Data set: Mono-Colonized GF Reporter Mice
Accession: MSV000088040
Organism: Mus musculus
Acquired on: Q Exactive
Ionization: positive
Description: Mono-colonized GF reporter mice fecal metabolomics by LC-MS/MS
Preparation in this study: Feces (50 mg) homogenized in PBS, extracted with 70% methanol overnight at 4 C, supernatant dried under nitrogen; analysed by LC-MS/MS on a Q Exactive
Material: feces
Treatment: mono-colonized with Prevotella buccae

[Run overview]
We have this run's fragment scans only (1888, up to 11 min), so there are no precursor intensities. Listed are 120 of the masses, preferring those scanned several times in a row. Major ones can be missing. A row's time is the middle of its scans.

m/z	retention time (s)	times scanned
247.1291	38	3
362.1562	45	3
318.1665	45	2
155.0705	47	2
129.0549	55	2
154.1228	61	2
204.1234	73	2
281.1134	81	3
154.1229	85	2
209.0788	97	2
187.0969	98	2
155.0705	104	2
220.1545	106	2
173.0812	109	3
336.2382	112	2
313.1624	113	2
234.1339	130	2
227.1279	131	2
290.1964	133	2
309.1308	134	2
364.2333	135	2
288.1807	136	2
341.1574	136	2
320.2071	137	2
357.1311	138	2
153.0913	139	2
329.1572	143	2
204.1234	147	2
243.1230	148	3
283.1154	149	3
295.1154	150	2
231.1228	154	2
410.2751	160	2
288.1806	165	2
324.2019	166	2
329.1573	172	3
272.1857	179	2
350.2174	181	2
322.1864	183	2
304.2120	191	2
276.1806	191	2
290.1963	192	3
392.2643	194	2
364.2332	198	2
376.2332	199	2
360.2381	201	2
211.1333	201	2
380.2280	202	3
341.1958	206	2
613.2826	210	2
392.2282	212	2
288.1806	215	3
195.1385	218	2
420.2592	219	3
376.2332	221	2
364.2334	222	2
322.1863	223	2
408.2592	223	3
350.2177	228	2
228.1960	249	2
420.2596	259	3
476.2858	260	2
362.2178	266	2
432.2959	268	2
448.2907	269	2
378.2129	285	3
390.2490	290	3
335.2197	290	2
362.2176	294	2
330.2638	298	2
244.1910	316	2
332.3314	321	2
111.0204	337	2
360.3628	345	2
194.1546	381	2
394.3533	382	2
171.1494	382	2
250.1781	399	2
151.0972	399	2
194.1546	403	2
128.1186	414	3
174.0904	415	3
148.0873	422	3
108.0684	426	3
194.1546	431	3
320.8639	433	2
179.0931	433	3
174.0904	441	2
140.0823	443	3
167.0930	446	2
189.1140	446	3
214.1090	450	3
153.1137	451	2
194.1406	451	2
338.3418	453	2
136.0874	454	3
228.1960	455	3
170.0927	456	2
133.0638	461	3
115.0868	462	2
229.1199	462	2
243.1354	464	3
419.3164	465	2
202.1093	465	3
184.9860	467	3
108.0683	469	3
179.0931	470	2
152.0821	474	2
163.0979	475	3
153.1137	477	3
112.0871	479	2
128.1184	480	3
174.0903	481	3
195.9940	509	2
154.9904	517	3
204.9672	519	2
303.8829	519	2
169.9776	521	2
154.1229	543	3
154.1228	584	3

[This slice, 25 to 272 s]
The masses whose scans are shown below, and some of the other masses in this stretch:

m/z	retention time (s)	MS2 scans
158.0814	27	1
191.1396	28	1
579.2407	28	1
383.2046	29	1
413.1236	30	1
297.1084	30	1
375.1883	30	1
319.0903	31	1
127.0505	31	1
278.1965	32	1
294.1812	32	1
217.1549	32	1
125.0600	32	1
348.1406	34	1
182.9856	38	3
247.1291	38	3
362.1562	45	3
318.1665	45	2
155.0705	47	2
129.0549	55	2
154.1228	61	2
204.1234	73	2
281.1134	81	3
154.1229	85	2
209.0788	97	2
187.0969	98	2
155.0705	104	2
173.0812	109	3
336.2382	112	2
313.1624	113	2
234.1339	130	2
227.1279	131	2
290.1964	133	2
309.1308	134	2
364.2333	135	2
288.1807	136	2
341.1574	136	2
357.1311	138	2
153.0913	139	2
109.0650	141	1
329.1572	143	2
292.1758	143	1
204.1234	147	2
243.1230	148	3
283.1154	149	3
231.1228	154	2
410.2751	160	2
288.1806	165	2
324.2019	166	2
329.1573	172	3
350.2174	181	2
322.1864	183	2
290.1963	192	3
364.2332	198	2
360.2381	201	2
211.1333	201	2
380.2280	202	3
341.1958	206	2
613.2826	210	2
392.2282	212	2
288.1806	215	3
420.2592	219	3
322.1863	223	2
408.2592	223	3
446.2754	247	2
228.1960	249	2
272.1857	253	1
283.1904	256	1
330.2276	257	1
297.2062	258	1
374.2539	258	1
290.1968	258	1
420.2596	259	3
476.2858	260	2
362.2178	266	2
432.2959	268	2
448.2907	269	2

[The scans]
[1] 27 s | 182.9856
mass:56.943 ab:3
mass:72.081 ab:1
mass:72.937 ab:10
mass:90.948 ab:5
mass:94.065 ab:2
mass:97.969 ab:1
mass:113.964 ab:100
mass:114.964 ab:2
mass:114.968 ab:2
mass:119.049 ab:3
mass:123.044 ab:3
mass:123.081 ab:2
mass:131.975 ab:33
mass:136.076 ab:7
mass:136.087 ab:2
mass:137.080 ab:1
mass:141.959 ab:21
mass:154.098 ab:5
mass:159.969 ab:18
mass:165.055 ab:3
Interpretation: Reads as inorganic or metal-containing ion. (p = 0.80)

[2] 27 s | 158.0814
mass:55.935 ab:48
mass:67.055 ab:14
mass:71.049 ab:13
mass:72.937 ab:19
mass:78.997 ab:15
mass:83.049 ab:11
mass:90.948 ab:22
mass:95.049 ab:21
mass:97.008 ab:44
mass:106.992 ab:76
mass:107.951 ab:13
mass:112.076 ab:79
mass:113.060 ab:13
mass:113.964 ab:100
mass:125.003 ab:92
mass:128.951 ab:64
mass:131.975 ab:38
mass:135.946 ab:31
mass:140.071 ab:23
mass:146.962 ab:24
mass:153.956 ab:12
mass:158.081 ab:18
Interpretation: Ion C7H12NO3+, likely [M+H]+ of C7H11NO3; structure open. Some main peaks are unassigned, so the spectrum may be mixed.

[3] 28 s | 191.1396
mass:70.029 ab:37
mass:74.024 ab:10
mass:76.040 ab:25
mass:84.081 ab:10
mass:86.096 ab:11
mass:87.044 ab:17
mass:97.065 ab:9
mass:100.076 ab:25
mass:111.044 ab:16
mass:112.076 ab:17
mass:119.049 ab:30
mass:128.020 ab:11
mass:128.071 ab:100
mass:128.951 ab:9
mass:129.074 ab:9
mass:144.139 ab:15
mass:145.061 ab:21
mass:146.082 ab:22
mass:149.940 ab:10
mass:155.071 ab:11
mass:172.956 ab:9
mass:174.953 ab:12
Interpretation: Ion C8H19N2O3+, likely [M+NH4]+ of C8H15NO3; structure open. (p = 0.75).
Fragment ions: m/z 146.082 C6H12NO3+ (loss of C2H7N) | m/z 128.071 C6H10NO2+ | m/z 112.076 C6H10NO+ | m/z 100.076 C5H10NO+ (loss of C3H9NO2) | m/z 97.065 C6H9O+ | m/z 87.044 C4H7O2+ | m/z 86.096 C5H12N+ | m/z 84.081 C5H10N+ | m/z 76.040 C2H6NO2+ | m/z 74.024 C2H4NO2+ | m/z 70.029 C3H4NO+

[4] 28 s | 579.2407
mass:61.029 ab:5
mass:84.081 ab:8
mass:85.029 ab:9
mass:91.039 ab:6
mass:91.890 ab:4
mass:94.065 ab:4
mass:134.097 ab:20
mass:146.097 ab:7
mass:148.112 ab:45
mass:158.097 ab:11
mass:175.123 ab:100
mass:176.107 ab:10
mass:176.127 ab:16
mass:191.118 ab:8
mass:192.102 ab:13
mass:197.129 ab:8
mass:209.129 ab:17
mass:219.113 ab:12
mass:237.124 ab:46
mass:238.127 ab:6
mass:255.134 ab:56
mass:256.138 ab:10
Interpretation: Neutral losses: C12H20O10 to 255.134. Fragments with one fitting formula: 158.097 C11H12N+, 148.112 C10H14N+, 146.097 C10H12N+, 134.097 C9H12N+, 91.039 C3H7O3+, 85.029 C4H5O2+, 84.081 C5H10N+.

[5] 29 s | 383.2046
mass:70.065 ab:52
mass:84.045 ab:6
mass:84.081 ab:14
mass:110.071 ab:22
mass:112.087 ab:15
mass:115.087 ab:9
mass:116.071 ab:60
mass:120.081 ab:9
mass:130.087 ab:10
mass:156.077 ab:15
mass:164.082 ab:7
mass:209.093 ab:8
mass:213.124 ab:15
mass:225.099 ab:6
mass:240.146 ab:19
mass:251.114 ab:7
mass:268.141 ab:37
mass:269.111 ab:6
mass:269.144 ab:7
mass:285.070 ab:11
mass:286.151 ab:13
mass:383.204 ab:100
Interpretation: Ion C16H27N6O5+, likely [M+H]+ of C16H26N6O5; structure open. (p = 0.80).
Fragment ions: m/z 383.204 C16H27N6O5+ (precursor) | m/z 286.151 C11H20N5O4+ (loss of C5H7NO) | m/z 268.141 C11H18N5O3+ | m/z 251.114 C11H15N4O3+ | m/z 240.146 C10H18N5O2+ | m/z 225.099 C9H13N4O3+ | m/z 213.124 C10H17N2O3+ | m/z 209.093 C10H13N2O3+ | m/z 164.082 C8H10N3O+ | m/z 156.077 C6H10N3O2+ | m/z 130.087 C6H12NO2+ | m/z 120.081 C8H10N+ | m/z 116.071 C5H10NO2+ | m/z 115.087 C5H11N2O+ | m/z 112.087 C5H10N3+ | m/z 110.071 C5H8N3+ | m/z 84.081 C5H10N+ | m/z 84.045 C4H6NO+ | m/z 70.065 C4H8N+
Candidates for C16H26N6O5 [M+H]+, with the chance of each: N=C(N)NCCCC(NC(=O)C1CCC(=O)N1)C(=O)N1CCCC1C(=O)O (in silico) (0.15) | other (0.85)

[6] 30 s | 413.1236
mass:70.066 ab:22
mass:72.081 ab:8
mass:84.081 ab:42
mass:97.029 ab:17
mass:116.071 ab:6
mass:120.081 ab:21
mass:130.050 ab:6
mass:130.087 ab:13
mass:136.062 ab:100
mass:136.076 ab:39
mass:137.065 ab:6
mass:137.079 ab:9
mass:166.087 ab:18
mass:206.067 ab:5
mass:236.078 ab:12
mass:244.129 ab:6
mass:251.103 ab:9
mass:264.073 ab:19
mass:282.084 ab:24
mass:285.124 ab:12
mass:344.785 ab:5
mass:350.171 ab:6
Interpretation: Ion C15H21N6O6S+, likely [M+H]+ of C15H20N6O6S; structure open. (p = 0.87).
Fragment ions: m/z 282.084 C10H12N5O5+ | m/z 264.073 C10H10N5O4+ | m/z 251.103 C12H15N2O4+ | m/z 244.129 C10H18N3O4+ | m/z 236.078 C9H10N5O3+ | m/z 166.087 C9H12NO2+ | m/z 136.076 C8H10NO+ | m/z 136.062 C5H6N5+ | m/z 130.087 C6H12NO2+ | m/z 130.050 C5H8NO3+ | m/z 120.081 C8H10N+ | m/z 116.071 C5H10NO2+ | m/z 97.029 C5H5O2+ | m/z 84.081 C5H10N+ | m/z 72.081 C4H10N+ | m/z 70.066 C4H8N+
Candidates for C15H20N6O6S [M+H]+, with the chance of each: CC(=O)NC(CSCC1OC(n2cnc3c(N)ncnc32)C(O)C1O)C(=O)O (in silico) (0.16) | other (0.84)

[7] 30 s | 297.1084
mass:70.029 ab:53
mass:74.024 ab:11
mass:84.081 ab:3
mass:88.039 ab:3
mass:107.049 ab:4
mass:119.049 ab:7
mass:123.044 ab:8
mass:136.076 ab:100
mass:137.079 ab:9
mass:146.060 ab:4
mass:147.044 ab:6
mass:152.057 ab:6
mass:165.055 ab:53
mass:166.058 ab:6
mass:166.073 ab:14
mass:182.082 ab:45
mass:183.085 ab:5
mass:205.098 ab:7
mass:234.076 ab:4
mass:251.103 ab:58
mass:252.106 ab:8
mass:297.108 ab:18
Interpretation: Tentatively NC(CC(=O)NC(Cc1ccc(O)cc1)C(=O)O)C(=O)O (C13H16N2O6, [M+H]+). (p = 0.62).
Fragment ions: m/z 297.108 C13H17N2O6+ (precursor) | m/z 251.103 C12H15N2O4+ (loss of CH2O2) | m/z 234.076 C12H12NO4+ (loss of CH5NO2) | m/z 205.098 C11H13N2O2+ (loss of C2H4O4) | m/z 182.082 C9H12NO3+ | m/z 165.055 C9H9O3+ | m/z 147.044 C9H7O2+ | m/z 136.076 C8H10NO+ | m/z 123.044 C7H7O2+ | m/z 119.049 C8H7O+ | m/z 74.024 C2H4NO2+ | m/z 70.029 C3H4NO+
Candidates for C13H16N2O6 [M+H]+, with the chance of each: NC(CC(=O)NC(Cc1ccc(O)cc1)C(=O)O)C(=O)O (0.62) | Aspartyltyrosine, NC(CC(=O)O)C(=O)NC(Cc1ccc(O)cc1)C(=O)O (0.09) | other (0.29)

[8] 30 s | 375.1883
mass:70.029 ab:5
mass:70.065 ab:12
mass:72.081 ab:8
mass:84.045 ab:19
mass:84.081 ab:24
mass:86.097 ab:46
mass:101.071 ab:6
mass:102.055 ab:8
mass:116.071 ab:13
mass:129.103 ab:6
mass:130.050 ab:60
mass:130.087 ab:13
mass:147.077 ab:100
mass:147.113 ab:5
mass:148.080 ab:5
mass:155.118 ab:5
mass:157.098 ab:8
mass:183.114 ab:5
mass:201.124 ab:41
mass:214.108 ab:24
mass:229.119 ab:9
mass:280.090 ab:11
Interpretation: Tentatively Leu-Asp-Gln, CC(C)CC(N)C(=O)NC(CC(=O)O)C(=O)NC(CCC(N)=O)C(=O)O or a related isomer (C15H26N4O7, [M+H]+). (p = 0.50).
Fragment ions: m/z 229.119 C10H17N2O4+ | m/z 214.108 C10H16NO4+ | m/z 201.124 C9H17N2O3+ | m/z 183.114 C9H15N2O2+ | m/z 157.098 C7H13N2O2+ | m/z 155.118 C8H15N2O+ | m/z 147.113 C6H15N2O2+ | m/z 147.077 C5H11N2O3+ | m/z 130.087 C6H12NO2+ | m/z 130.050 C5H8NO3+ | m/z 129.103 C6H13N2O+ | m/z 116.071 C5H10NO2+ | m/z 102.055 C4H8NO2+ | m/z 101.071 C4H9N2O+ | m/z 86.097 C5H12N+ | m/z 84.081 C5H10N+ | m/z 84.045 C4H6NO+ | m/z 72.081 C4H10N+ | m/z 70.065 C4H8N+ | m/z 70.029 C3H4NO+

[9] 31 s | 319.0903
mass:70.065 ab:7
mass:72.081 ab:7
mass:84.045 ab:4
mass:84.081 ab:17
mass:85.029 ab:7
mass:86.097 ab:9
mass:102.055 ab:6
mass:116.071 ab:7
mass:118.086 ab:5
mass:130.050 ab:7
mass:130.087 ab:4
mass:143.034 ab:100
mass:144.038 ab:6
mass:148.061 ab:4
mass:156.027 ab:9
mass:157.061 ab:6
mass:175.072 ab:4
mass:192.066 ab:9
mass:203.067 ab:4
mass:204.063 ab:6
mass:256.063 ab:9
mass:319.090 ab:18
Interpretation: Elutes with scan 7, and the two masses fit one molecule, C13H16N2O6, as [M+H]+ there and [M+Na]+ here. The ion is then C13H16N2NaO6+.
Fragment ions: m/z 319.090 C13H16N2NaO6+ (precursor) | m/z 204.063 C9H11NNaO3+ | m/z 203.067 C7H11N2O5+ | m/z 192.066 C10H10NO3+ | m/z 157.061 C6H9N2O3+ | m/z 156.027 C4H7NNaO4+ | m/z 143.034 C6H7O4+ | m/z 130.087 C6H12NO2+ | m/z 130.050 C5H8NO3+ | m/z 118.086 C5H12NO2+ | m/z 116.071 C5H10NO2+ | m/z 102.055 C4H8NO2+ | m/z 86.097 C5H12N+ | m/z 85.029 C4H5O2+ | m/z 84.081 C5H10N+ | m/z 84.045 C4H6NO+ | m/z 72.081 C4H10N+ | m/z 70.065 C4H8N+

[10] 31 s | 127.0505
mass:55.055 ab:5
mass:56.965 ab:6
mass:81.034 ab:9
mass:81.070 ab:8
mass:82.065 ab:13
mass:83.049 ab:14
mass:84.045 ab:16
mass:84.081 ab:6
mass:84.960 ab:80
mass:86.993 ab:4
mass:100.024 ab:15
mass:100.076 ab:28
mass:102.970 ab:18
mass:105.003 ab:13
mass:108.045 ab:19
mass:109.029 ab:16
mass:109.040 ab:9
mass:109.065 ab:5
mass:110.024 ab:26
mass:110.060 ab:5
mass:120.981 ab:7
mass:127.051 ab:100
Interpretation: The ion is C5H7N2O2+. A better scan would help confirm this.

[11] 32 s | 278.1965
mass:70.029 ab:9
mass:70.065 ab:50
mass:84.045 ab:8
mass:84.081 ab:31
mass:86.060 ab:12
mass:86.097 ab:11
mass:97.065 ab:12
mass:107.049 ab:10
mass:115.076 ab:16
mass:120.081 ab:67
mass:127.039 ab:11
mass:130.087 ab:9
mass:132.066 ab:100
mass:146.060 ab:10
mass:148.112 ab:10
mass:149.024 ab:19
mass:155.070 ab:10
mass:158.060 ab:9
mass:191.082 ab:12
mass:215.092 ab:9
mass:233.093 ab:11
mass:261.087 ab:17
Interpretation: Best ion formula, uncertain: C13H28NO5+. The call may need more than this one scan. (p = 0.57).
Fragment ions: m/z 127.039 C6H7O3+ | m/z 115.076 C6H11O2+ | m/z 107.049 C7H7O+ | m/z 97.065 C6H9O+

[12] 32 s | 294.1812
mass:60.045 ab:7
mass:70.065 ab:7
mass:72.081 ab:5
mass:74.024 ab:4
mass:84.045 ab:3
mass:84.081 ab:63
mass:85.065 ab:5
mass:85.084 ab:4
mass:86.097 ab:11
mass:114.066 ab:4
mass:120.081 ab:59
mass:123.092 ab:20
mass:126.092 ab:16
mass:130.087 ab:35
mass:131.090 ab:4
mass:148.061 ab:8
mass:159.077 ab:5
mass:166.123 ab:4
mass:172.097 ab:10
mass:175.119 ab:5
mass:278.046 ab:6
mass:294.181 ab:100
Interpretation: Best ion formula, uncertain: C15H24N3O3+. (p = 0.66). Likely class: Carboxylic acids and derivatives.
Fragment ions: m/z 294.181 C15H24N3O3+ (precursor) | m/z 172.097 C8H14NO3+ | m/z 166.123 C10H16NO+ | m/z 159.077 C6H11N2O3+ | m/z 130.087 C6H12NO2+ | m/z 126.092 C7H12NO+ | m/z 120.081 C8H10N+ | m/z 114.066 C4H8N3O+ | m/z 86.097 C5H12N+ | m/z 85.065 C5H9O+ | m/z 84.081 C5H10N+ | m/z 84.045 C4H6NO+ | m/z 74.024 C2H4NO2+ | m/z 72.081 C4H10N+ | m/z 70.065 C4H8N+ | m/z 60.045 C2H6NO+
Candidates for C15H23N3O3 [M+H]+, with the chance of each: phenylalanyllysine, NCCCCC(NC(=O)C(N)Cc1ccccc1)C(=O)O (0.41) | other (0.59)

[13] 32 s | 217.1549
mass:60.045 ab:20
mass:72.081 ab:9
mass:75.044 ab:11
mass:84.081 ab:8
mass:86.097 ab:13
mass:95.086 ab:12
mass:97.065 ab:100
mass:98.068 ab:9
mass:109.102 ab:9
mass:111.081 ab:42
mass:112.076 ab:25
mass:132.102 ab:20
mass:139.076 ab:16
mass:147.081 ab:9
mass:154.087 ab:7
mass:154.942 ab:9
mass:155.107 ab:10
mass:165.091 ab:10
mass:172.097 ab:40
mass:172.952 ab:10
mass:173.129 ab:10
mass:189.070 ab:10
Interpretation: Ion C10H21N2O3+, likely [M+NH4]+ of C10H17NO3; structure open. (p = 0.78).
Fragment ions: m/z 173.129 C8H17N2O2+ (loss of C2H4O) | m/z 172.097 C8H14NO3+ (loss of C2H7N) | m/z 155.107 C9H15O2+ (loss of CH6N2O) | m/z 154.087 C8H12NO2+ | m/z 139.076 C8H11O2+ | m/z 132.102 C6H14NO2+ (loss of C4H7NO) | m/z 112.076 C6H10NO+ | m/z 111.081 C7H11O+ | m/z 109.102 C8H13+ | m/z 97.065 C6H9O+ | m/z 95.086 C7H11+ | m/z 86.097 C5H12N+ | m/z 84.081 C5H10N+ | m/z 75.044 C3H7O2+ | m/z 72.081 C4H10N+ | m/z 60.045 C2H6NO+

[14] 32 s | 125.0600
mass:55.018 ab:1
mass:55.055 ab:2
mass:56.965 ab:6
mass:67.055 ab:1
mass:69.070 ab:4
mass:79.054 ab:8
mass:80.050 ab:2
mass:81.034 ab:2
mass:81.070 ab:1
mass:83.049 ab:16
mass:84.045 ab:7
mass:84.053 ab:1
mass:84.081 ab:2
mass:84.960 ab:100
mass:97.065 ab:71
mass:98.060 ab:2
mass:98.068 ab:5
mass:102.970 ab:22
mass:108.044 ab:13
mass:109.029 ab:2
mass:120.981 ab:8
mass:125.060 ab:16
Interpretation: The ion is C7H9O2+. Some main peaks are unassigned, so the spectrum may be mixed.

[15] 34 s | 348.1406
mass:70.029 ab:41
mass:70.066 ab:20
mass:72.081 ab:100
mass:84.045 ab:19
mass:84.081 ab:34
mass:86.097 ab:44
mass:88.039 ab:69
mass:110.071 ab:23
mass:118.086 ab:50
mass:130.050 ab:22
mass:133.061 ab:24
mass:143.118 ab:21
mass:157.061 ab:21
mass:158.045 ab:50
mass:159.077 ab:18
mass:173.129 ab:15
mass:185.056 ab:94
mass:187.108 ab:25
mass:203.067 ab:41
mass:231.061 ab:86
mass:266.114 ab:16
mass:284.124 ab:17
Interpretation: Tentatively Asp-Asp-Val, CC(C)C(NC(=O)C(CC(=O)O)NC(=O)C(N)CC(=O)O)C(=O)O or a related isomer (C13H21N3O8, [M+H]+). (p = 0.51).
Fragment ions: m/z 284.124 C12H18N3O5+ (loss of CH2O2 + H2O) | m/z 266.114 C12H16N3O4+ | m/z 231.061 C8H11N2O6+ | m/z 203.067 C7H11N2O5+ | m/z 187.108 C8H15N2O3+ | m/z 185.056 C7H9N2O4+ | m/z 173.129 C8H17N2O2+ | m/z 159.077 C6H11N2O3+ | m/z 158.045 C6H8NO4+ | m/z 157.061 C6H9N2O3+ | m/z 143.118 C7H15N2O+ | m/z 133.061 C4H9N2O3+ | m/z 130.050 C5H8NO3+ | m/z 118.086 C5H12NO2+ | m/z 110.071 C5H8N3+ | m/z 88.039 C3H6NO2+ | m/z 86.097 C5H12N+ | m/z 84.081 C5H10N+ | m/z 84.045 C4H6NO+ | m/z 72.081 C4H10N+ | m/z 70.066 C4H8N+ | m/z 70.029 C3H4NO+

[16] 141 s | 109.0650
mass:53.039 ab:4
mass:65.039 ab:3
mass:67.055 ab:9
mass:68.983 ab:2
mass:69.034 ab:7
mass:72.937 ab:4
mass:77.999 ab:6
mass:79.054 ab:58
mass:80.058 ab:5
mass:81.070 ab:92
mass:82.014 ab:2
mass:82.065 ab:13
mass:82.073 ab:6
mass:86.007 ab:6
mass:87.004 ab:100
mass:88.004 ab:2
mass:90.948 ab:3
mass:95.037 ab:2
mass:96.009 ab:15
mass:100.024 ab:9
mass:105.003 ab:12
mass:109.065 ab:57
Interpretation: The ion is C7H9O+. A better scan would help confirm this. (p = 0.98).
Fragment ions: m/z 109.065 C7H9O+ (precursor) | m/z 81.070 C6H9+ (loss of CO) | m/z 79.054 C6H7+ (loss of CH2O) | m/z 69.034 C4H5O+ (loss of C3H4) | m/z 67.055 C5H7+ (loss of C2H2O) | m/z 53.039 C4H5+ (loss of C3H4O)
Candidates for C7H8O [M+H]+, with the chance of each: Benzyl alcohol, OCc1ccccc1 (0.06) | 2-propenylfuran, CC=Cc1ccco1 (0.04) | other (0.90)

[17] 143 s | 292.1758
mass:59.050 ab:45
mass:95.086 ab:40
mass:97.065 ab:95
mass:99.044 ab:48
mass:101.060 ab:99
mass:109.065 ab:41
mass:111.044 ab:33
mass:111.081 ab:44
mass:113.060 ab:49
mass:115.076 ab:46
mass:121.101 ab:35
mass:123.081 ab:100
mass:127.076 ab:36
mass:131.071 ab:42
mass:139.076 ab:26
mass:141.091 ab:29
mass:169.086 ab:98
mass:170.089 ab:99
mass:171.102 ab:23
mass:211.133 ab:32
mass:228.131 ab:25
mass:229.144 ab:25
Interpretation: Best ion formula, uncertain: C13H26NO6+. (p = 0.60).
Fragment ions: m/z 229.144 C12H21O4+ (loss of CH5NO2) | m/z 211.133 C12H19O3+ | m/z 171.102 C9H15O3+ | m/z 141.091 C8H13O2+ | m/z 139.076 C8H11O2+ | m/z 131.071 C6H11O3+ | m/z 127.076 C7H11O2+ | m/z 115.076 C6H11O2+ | m/z 113.060 C6H9O2+ | m/z 111.081 C7H11O+ | m/z 111.044 C6H7O2+ | m/z 109.065 C7H9O+ | m/z 101.060 C5H9O2+ | m/z 99.044 C5H7O2+ | m/z 97.065 C6H9O+ | m/z 95.086 C7H11+ | m/z 59.050 C3H7O+

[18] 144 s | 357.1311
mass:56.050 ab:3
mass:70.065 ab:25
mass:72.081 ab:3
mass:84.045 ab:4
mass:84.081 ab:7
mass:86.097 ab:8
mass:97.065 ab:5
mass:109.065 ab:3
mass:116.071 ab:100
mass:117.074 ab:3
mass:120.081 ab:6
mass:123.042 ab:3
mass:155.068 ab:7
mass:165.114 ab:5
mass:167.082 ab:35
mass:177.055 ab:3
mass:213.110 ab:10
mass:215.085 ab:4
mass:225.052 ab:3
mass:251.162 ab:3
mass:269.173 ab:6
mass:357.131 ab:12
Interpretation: Ranked ion formulas (unconfirmed): C16H17N6O4+ 0.23. Fragments with one fitting formula: 167.082 C8H11N2O2+, 165.114 C8H13N4+, 120.081 C8H10N+, 116.071 C5H10NO2+, 86.097 C5H12N+, 84.081 C5H10N+, 70.065 C4H8N+.

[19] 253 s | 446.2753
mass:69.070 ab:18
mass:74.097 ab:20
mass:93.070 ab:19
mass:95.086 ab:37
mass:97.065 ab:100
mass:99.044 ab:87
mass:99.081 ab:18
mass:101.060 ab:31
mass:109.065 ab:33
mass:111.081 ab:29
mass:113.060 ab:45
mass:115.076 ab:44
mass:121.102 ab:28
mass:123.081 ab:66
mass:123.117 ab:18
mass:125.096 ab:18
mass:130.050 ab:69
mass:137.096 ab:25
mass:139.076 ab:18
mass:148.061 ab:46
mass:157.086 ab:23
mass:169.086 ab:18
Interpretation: The ion is C22H40NO8+. (p = 0.99).
Fragment ions: m/z 169.086 C9H13O3+ | m/z 157.086 C8H13O3+ | m/z 139.076 C8H11O2+ | m/z 137.096 C9H13O+ | m/z 125.096 C8H13O+ | m/z 123.117 C9H15+ | m/z 115.076 C6H11O2+ | m/z 113.060 C6H9O2+ | m/z 111.081 C7H11O+ | m/z 109.065 C7H9O+ | m/z 101.060 C5H9O2+ | m/z 99.081 C6H11O+ | m/z 99.044 C5H7O2+ | m/z 97.065 C6H9O+ | m/z 95.086 C7H11+ | m/z 93.070 C7H9+ | m/z 69.070 C5H9+

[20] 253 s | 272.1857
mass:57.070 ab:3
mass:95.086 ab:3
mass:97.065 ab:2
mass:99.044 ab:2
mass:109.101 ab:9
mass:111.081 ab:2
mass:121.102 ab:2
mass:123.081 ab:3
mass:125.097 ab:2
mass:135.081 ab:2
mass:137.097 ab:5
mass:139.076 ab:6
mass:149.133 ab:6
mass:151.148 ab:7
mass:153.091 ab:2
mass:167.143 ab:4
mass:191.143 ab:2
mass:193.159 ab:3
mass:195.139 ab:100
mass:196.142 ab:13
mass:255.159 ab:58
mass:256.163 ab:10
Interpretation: The ion is C14H26NO4+. (p = 1.00).
Fragment ions: m/z 255.159 C14H23O4+ (loss of NH3) | m/z 195.139 C12H19O2+ (loss of C2H7NO2) | m/z 151.148 C11H19+ | m/z 149.133 C11H17+ | m/z 139.076 C8H11O2+ | m/z 137.097 C9H13O+ | m/z 109.101 C8H13+

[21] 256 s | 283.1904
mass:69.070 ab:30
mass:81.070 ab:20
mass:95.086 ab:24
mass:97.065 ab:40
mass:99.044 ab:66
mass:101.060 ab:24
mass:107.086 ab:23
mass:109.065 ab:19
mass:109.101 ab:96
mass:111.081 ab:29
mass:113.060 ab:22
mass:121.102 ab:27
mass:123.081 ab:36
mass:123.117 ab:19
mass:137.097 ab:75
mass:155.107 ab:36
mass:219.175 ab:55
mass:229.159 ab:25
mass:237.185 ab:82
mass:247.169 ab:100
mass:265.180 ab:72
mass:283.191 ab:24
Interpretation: The ion is C16H27O4+. (p = 0.96).
Fragment ions: m/z 283.191 C16H27O4+ (precursor) | m/z 265.180 C16H25O3+ (loss of H2O) | m/z 247.169 C16H23O2+ (loss of 2 H2O) | m/z 237.185 C15H25O2+ (loss of CH2O2) | m/z 229.159 C16H21O+ (loss of 3 H2O) | m/z 219.175 C15H23O+ (loss of CH2O2 + H2O) | m/z 155.107 C9H15O2+ | m/z 137.097 C9H13O+ | m/z 123.117 C9H15+ | m/z 113.060 C6H9O2+ | m/z 111.081 C7H11O+ | m/z 109.101 C8H13+ | m/z 109.065 C7H9O+ | m/z 107.086 C8H11+ | m/z 101.060 C5H9O2+ | m/z 99.044 C5H7O2+ | m/z 97.065 C6H9O+ | m/z 95.086 C7H11+ | m/z 81.070 C6H9+ | m/z 69.070 C5H9+

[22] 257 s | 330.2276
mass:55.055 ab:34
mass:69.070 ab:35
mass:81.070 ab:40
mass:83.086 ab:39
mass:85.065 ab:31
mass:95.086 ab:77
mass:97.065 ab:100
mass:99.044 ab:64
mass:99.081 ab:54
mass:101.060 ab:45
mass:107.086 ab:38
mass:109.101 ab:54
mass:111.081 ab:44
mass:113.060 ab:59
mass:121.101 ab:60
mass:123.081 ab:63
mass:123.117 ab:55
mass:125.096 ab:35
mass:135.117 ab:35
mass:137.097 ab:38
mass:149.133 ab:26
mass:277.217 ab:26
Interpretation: The ion is C17H32NO5+. (p = 0.99).
Fragment ions: m/z 149.133 C11H17+ | m/z 137.097 C9H13O+ | m/z 135.117 C10H15+ | m/z 125.096 C8H13O+ | m/z 123.117 C9H15+ | m/z 113.060 C6H9O2+ | m/z 111.081 C7H11O+ | m/z 109.101 C8H13+ | m/z 107.086 C8H11+ | m/z 101.060 C5H9O2+ | m/z 99.081 C6H11O+ | m/z 99.044 C5H7O2+ | m/z 97.065 C6H9O+ | m/z 95.086 C7H11+ | m/z 85.065 C5H9O+ | m/z 83.086 C6H11+ | m/z 81.070 C6H9+ | m/z 69.070 C5H9+ | m/z 55.055 C4H7+

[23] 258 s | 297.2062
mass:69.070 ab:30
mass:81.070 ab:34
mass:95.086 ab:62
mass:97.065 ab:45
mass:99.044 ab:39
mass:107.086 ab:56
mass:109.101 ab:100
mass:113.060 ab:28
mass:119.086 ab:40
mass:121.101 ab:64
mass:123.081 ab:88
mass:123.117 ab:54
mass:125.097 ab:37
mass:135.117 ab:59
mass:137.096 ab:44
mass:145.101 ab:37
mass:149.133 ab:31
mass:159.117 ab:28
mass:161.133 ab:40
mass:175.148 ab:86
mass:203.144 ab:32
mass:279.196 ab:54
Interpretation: The ion is C17H29O4+. (p = 0.97).
Fragment ions: m/z 279.196 C17H27O3+ (loss of H2O) | m/z 203.144 C14H19O+ | m/z 175.148 C13H19+ | m/z 161.133 C12H17+ | m/z 159.117 C12H15+ | m/z 149.133 C11H17+ | m/z 145.101 C11H13+ | m/z 137.096 C9H13O+ | m/z 135.117 C10H15+ | m/z 125.097 C8H13O+ | m/z 123.117 C9H15+ | m/z 119.086 C9H11+ | m/z 113.060 C6H9O2+ | m/z 109.101 C8H13+ | m/z 107.086 C8H11+ | m/z 99.044 C5H7O2+ | m/z 97.065 C6H9O+ | m/z 95.086 C7H11+ | m/z 81.070 C6H9+ | m/z 69.070 C5H9+

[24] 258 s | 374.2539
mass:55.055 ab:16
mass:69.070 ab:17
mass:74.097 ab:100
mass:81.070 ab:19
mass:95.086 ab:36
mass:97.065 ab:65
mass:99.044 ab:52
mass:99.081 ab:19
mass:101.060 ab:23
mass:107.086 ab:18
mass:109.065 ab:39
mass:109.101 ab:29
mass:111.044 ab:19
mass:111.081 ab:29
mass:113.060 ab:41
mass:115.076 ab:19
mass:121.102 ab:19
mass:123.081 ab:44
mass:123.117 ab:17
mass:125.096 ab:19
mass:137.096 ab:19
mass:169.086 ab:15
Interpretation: The ion is C19H36NO6+. (p = 0.93).
Fragment ions: m/z 169.086 C9H13O3+ | m/z 137.096 C9H13O+ | m/z 125.096 C8H13O+ | m/z 123.117 C9H15+ | m/z 115.076 C6H11O2+ | m/z 113.060 C6H9O2+ | m/z 111.081 C7H11O+ | m/z 111.044 C6H7O2+ | m/z 109.101 C8H13+ | m/z 109.065 C7H9O+ | m/z 107.086 C8H11+ | m/z 101.060 C5H9O2+ | m/z 99.081 C6H11O+ | m/z 99.044 C5H7O2+ | m/z 97.065 C6H9O+ | m/z 95.086 C7H11+ | m/z 81.070 C6H9+ | m/z 69.070 C5H9+ | m/z 55.055 C4H7+

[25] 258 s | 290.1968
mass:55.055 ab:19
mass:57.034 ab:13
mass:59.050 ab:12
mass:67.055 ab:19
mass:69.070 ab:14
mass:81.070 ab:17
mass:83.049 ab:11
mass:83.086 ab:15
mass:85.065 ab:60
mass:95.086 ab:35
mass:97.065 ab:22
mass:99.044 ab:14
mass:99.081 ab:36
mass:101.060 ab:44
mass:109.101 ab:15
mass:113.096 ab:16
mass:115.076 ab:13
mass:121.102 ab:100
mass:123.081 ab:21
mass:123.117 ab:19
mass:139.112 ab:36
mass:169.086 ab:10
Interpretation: The ion is C14H28NO5+. (p = 1.00).
Fragment ions: m/z 139.112 C9H15O+ | m/z 123.117 C9H15+ | m/z 115.076 C6H11O2+ | m/z 113.096 C7H13O+ | m/z 109.101 C8H13+ | m/z 101.060 C5H9O2+ | m/z 99.081 C6H11O+ | m/z 99.044 C5H7O2+ | m/z 97.065 C6H9O+ | m/z 95.086 C7H11+ | m/z 85.065 C5H9O+ | m/z 83.086 C6H11+ | m/z 83.049 C5H7O+ | m/z 81.070 C6H9+ | m/z 69.070 C5H9+ | m/z 67.055 C5H7+ | m/z 59.050 C3H7O+ | m/z 57.034 C3H5O+ | m/z 55.055 C4H7+

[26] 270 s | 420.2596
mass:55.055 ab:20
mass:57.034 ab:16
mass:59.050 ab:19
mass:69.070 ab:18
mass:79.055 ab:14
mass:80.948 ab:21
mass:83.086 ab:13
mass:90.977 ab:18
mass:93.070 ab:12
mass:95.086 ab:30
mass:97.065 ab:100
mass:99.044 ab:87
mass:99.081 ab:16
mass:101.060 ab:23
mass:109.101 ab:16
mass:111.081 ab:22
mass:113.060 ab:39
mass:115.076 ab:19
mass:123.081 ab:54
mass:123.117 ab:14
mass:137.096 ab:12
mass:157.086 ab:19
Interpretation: Ion C20H38NO8+, likely [M+NH4]+ of C20H34O8; structure open. (p = 0.91).
Fragment ions: m/z 157.086 C8H13O3+ | m/z 137.096 C9H13O+ | m/z 123.117 C9H15+ | m/z 115.076 C6H11O2+ | m/z 113.060 C6H9O2+ | m/z 111.081 C7H11O+ | m/z 109.101 C8H13+ | m/z 101.060 C5H9O2+ | m/z 99.081 C6H11O+ | m/z 99.044 C5H7O2+ | m/z 97.065 C6H9O+ | m/z 95.086 C7H11+ | m/z 93.070 C7H9+ | m/z 83.086 C6H11+ | m/z 79.055 C6H7+ | m/z 69.070 C5H9+ | m/z 59.050 C3H7O+ | m/z 57.034 C3H5O+ | m/z 55.055 C4H7+

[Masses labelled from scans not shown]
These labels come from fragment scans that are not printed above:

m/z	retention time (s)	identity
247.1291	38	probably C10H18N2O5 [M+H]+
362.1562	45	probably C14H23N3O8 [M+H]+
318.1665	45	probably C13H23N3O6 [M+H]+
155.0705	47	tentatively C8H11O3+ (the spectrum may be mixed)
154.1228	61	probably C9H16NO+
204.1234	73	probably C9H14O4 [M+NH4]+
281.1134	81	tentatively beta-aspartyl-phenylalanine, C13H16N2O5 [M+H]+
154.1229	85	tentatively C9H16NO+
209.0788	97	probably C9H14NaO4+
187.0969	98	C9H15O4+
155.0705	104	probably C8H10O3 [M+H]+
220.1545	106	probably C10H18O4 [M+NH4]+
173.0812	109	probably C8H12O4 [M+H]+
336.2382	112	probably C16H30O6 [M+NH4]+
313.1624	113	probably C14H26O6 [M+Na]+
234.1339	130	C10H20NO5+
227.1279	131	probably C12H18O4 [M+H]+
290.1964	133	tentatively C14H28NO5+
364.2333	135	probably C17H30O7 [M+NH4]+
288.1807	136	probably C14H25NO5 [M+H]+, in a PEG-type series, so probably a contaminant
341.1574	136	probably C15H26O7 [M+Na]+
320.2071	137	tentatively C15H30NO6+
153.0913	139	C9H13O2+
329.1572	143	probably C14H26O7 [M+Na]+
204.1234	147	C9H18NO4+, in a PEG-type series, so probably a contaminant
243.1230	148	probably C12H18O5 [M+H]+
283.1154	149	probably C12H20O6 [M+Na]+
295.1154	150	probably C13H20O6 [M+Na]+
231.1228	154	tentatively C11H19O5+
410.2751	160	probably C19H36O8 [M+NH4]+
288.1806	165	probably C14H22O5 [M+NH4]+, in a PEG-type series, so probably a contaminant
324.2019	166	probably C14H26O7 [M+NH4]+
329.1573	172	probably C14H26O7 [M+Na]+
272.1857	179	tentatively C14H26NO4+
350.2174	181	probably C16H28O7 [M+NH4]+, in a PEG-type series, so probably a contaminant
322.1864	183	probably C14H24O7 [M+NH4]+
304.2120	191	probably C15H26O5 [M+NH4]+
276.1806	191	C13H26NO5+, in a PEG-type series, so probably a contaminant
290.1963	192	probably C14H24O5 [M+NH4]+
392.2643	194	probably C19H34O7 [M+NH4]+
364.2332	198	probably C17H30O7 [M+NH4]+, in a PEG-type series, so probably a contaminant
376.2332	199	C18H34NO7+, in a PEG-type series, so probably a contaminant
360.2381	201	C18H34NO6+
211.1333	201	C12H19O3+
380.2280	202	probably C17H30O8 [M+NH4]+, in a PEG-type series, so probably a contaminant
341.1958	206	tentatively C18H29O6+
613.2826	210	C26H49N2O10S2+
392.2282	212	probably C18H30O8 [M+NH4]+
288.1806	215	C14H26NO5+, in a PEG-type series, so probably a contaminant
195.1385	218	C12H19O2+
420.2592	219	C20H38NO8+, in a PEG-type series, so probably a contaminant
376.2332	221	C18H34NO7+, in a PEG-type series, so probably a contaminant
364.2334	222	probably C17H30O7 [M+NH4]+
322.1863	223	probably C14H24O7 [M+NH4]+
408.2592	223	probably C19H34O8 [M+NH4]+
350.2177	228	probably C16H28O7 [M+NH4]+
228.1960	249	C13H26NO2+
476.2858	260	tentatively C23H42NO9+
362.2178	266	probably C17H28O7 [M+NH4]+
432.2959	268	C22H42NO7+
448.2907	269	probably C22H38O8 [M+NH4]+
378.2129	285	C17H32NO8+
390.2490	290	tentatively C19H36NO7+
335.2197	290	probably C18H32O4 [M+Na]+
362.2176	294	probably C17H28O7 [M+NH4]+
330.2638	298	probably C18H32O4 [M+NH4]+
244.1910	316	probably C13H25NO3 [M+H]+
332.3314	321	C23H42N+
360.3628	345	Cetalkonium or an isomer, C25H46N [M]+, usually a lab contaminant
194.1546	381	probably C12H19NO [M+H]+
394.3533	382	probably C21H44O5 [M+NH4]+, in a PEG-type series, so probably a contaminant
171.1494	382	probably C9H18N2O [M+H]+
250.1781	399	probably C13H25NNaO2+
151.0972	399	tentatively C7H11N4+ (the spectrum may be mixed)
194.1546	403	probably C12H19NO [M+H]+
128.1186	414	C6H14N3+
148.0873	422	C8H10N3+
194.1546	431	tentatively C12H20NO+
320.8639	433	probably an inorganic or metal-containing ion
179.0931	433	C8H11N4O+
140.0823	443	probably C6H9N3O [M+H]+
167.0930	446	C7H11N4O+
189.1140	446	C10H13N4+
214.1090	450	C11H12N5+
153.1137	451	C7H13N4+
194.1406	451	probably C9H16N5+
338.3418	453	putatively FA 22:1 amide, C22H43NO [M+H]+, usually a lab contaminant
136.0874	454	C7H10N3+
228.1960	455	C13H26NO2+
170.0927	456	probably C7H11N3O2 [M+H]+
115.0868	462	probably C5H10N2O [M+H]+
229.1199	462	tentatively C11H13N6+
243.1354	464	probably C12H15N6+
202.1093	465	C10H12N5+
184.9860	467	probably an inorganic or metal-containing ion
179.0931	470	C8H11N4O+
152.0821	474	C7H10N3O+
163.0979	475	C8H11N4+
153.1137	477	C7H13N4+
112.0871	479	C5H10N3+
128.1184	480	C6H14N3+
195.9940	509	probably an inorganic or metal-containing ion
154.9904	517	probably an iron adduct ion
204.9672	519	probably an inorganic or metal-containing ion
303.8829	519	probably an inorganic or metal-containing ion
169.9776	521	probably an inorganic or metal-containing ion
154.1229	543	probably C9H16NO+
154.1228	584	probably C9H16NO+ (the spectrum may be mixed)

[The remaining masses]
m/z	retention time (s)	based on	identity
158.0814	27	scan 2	probably C7H11NO3 [M+H]+ (the spectrum may be mixed)
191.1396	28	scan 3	probably C8H15NO3 [M+NH4]+
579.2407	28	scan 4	no label
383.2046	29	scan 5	probably C16H26N6O5 [M+H]+
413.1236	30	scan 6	probably C15H20N6O6S [M+H]+
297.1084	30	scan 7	tentatively NC(CC(=O)NC(Cc1ccc(O)cc1)C(=O)O)C(=O)O, C13H16N2O6 [M+H]+
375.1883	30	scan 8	tentatively Leu-Asp-Gln or an isomer, C15H26N4O7 [M+H]+
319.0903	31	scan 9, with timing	probably [M+Na]+ of the molecule that gives 297.1084 (tentatively NC(CC(=O)NC(Cc1ccc(O)cc1)C(=O)O)C(=O)O)
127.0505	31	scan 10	probably C5H7N2O2+
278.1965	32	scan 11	tentatively C13H28NO5+
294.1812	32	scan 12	tentatively C15H24N3O3+
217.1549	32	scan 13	probably C10H17NO3 [M+NH4]+
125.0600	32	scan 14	probably C7H9O2+ (the spectrum may be mixed)
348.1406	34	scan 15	tentatively Asp-Asp-Val or an isomer, C13H21N3O8 [M+H]+
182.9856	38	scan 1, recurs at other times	probably an inorganic or metal-containing ion (perhaps background, or a peak's tail)
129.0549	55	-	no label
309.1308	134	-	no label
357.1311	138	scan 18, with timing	probably [M+K]+ of the molecule that gives 341.1574 (C15H26O7)
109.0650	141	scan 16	probably C7H9O+
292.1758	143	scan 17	tentatively C13H26NO6+, in a PEG-type series, so probably a contaminant
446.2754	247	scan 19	C22H40NO8+
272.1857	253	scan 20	C14H26NO4+
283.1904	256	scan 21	C16H27O4+
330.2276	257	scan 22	C17H32NO5+
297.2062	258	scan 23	C17H29O4+
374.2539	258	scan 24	C19H36NO6+
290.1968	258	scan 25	C14H28NO5+
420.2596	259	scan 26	probably C20H34O8 [M+NH4]+, in a PEG-type series, so probably a contaminant
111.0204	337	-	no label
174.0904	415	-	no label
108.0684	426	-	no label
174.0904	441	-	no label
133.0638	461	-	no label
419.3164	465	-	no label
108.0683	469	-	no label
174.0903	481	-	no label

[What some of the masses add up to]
- At 30 s, 2 masses probably come from one molecule, tentatively NC(CC(=O)NC(Cc1ccc(O)cc1)C(=O)O)C(=O)O (C13H16N2O6): 297.1084 [M+H]+ and 319.0903 [M+Na]+.
- At 136 s, 2 masses probably come from one molecule, C15H26O7: 341.1574 [M+Na]+ and 357.1311 [M+K]+.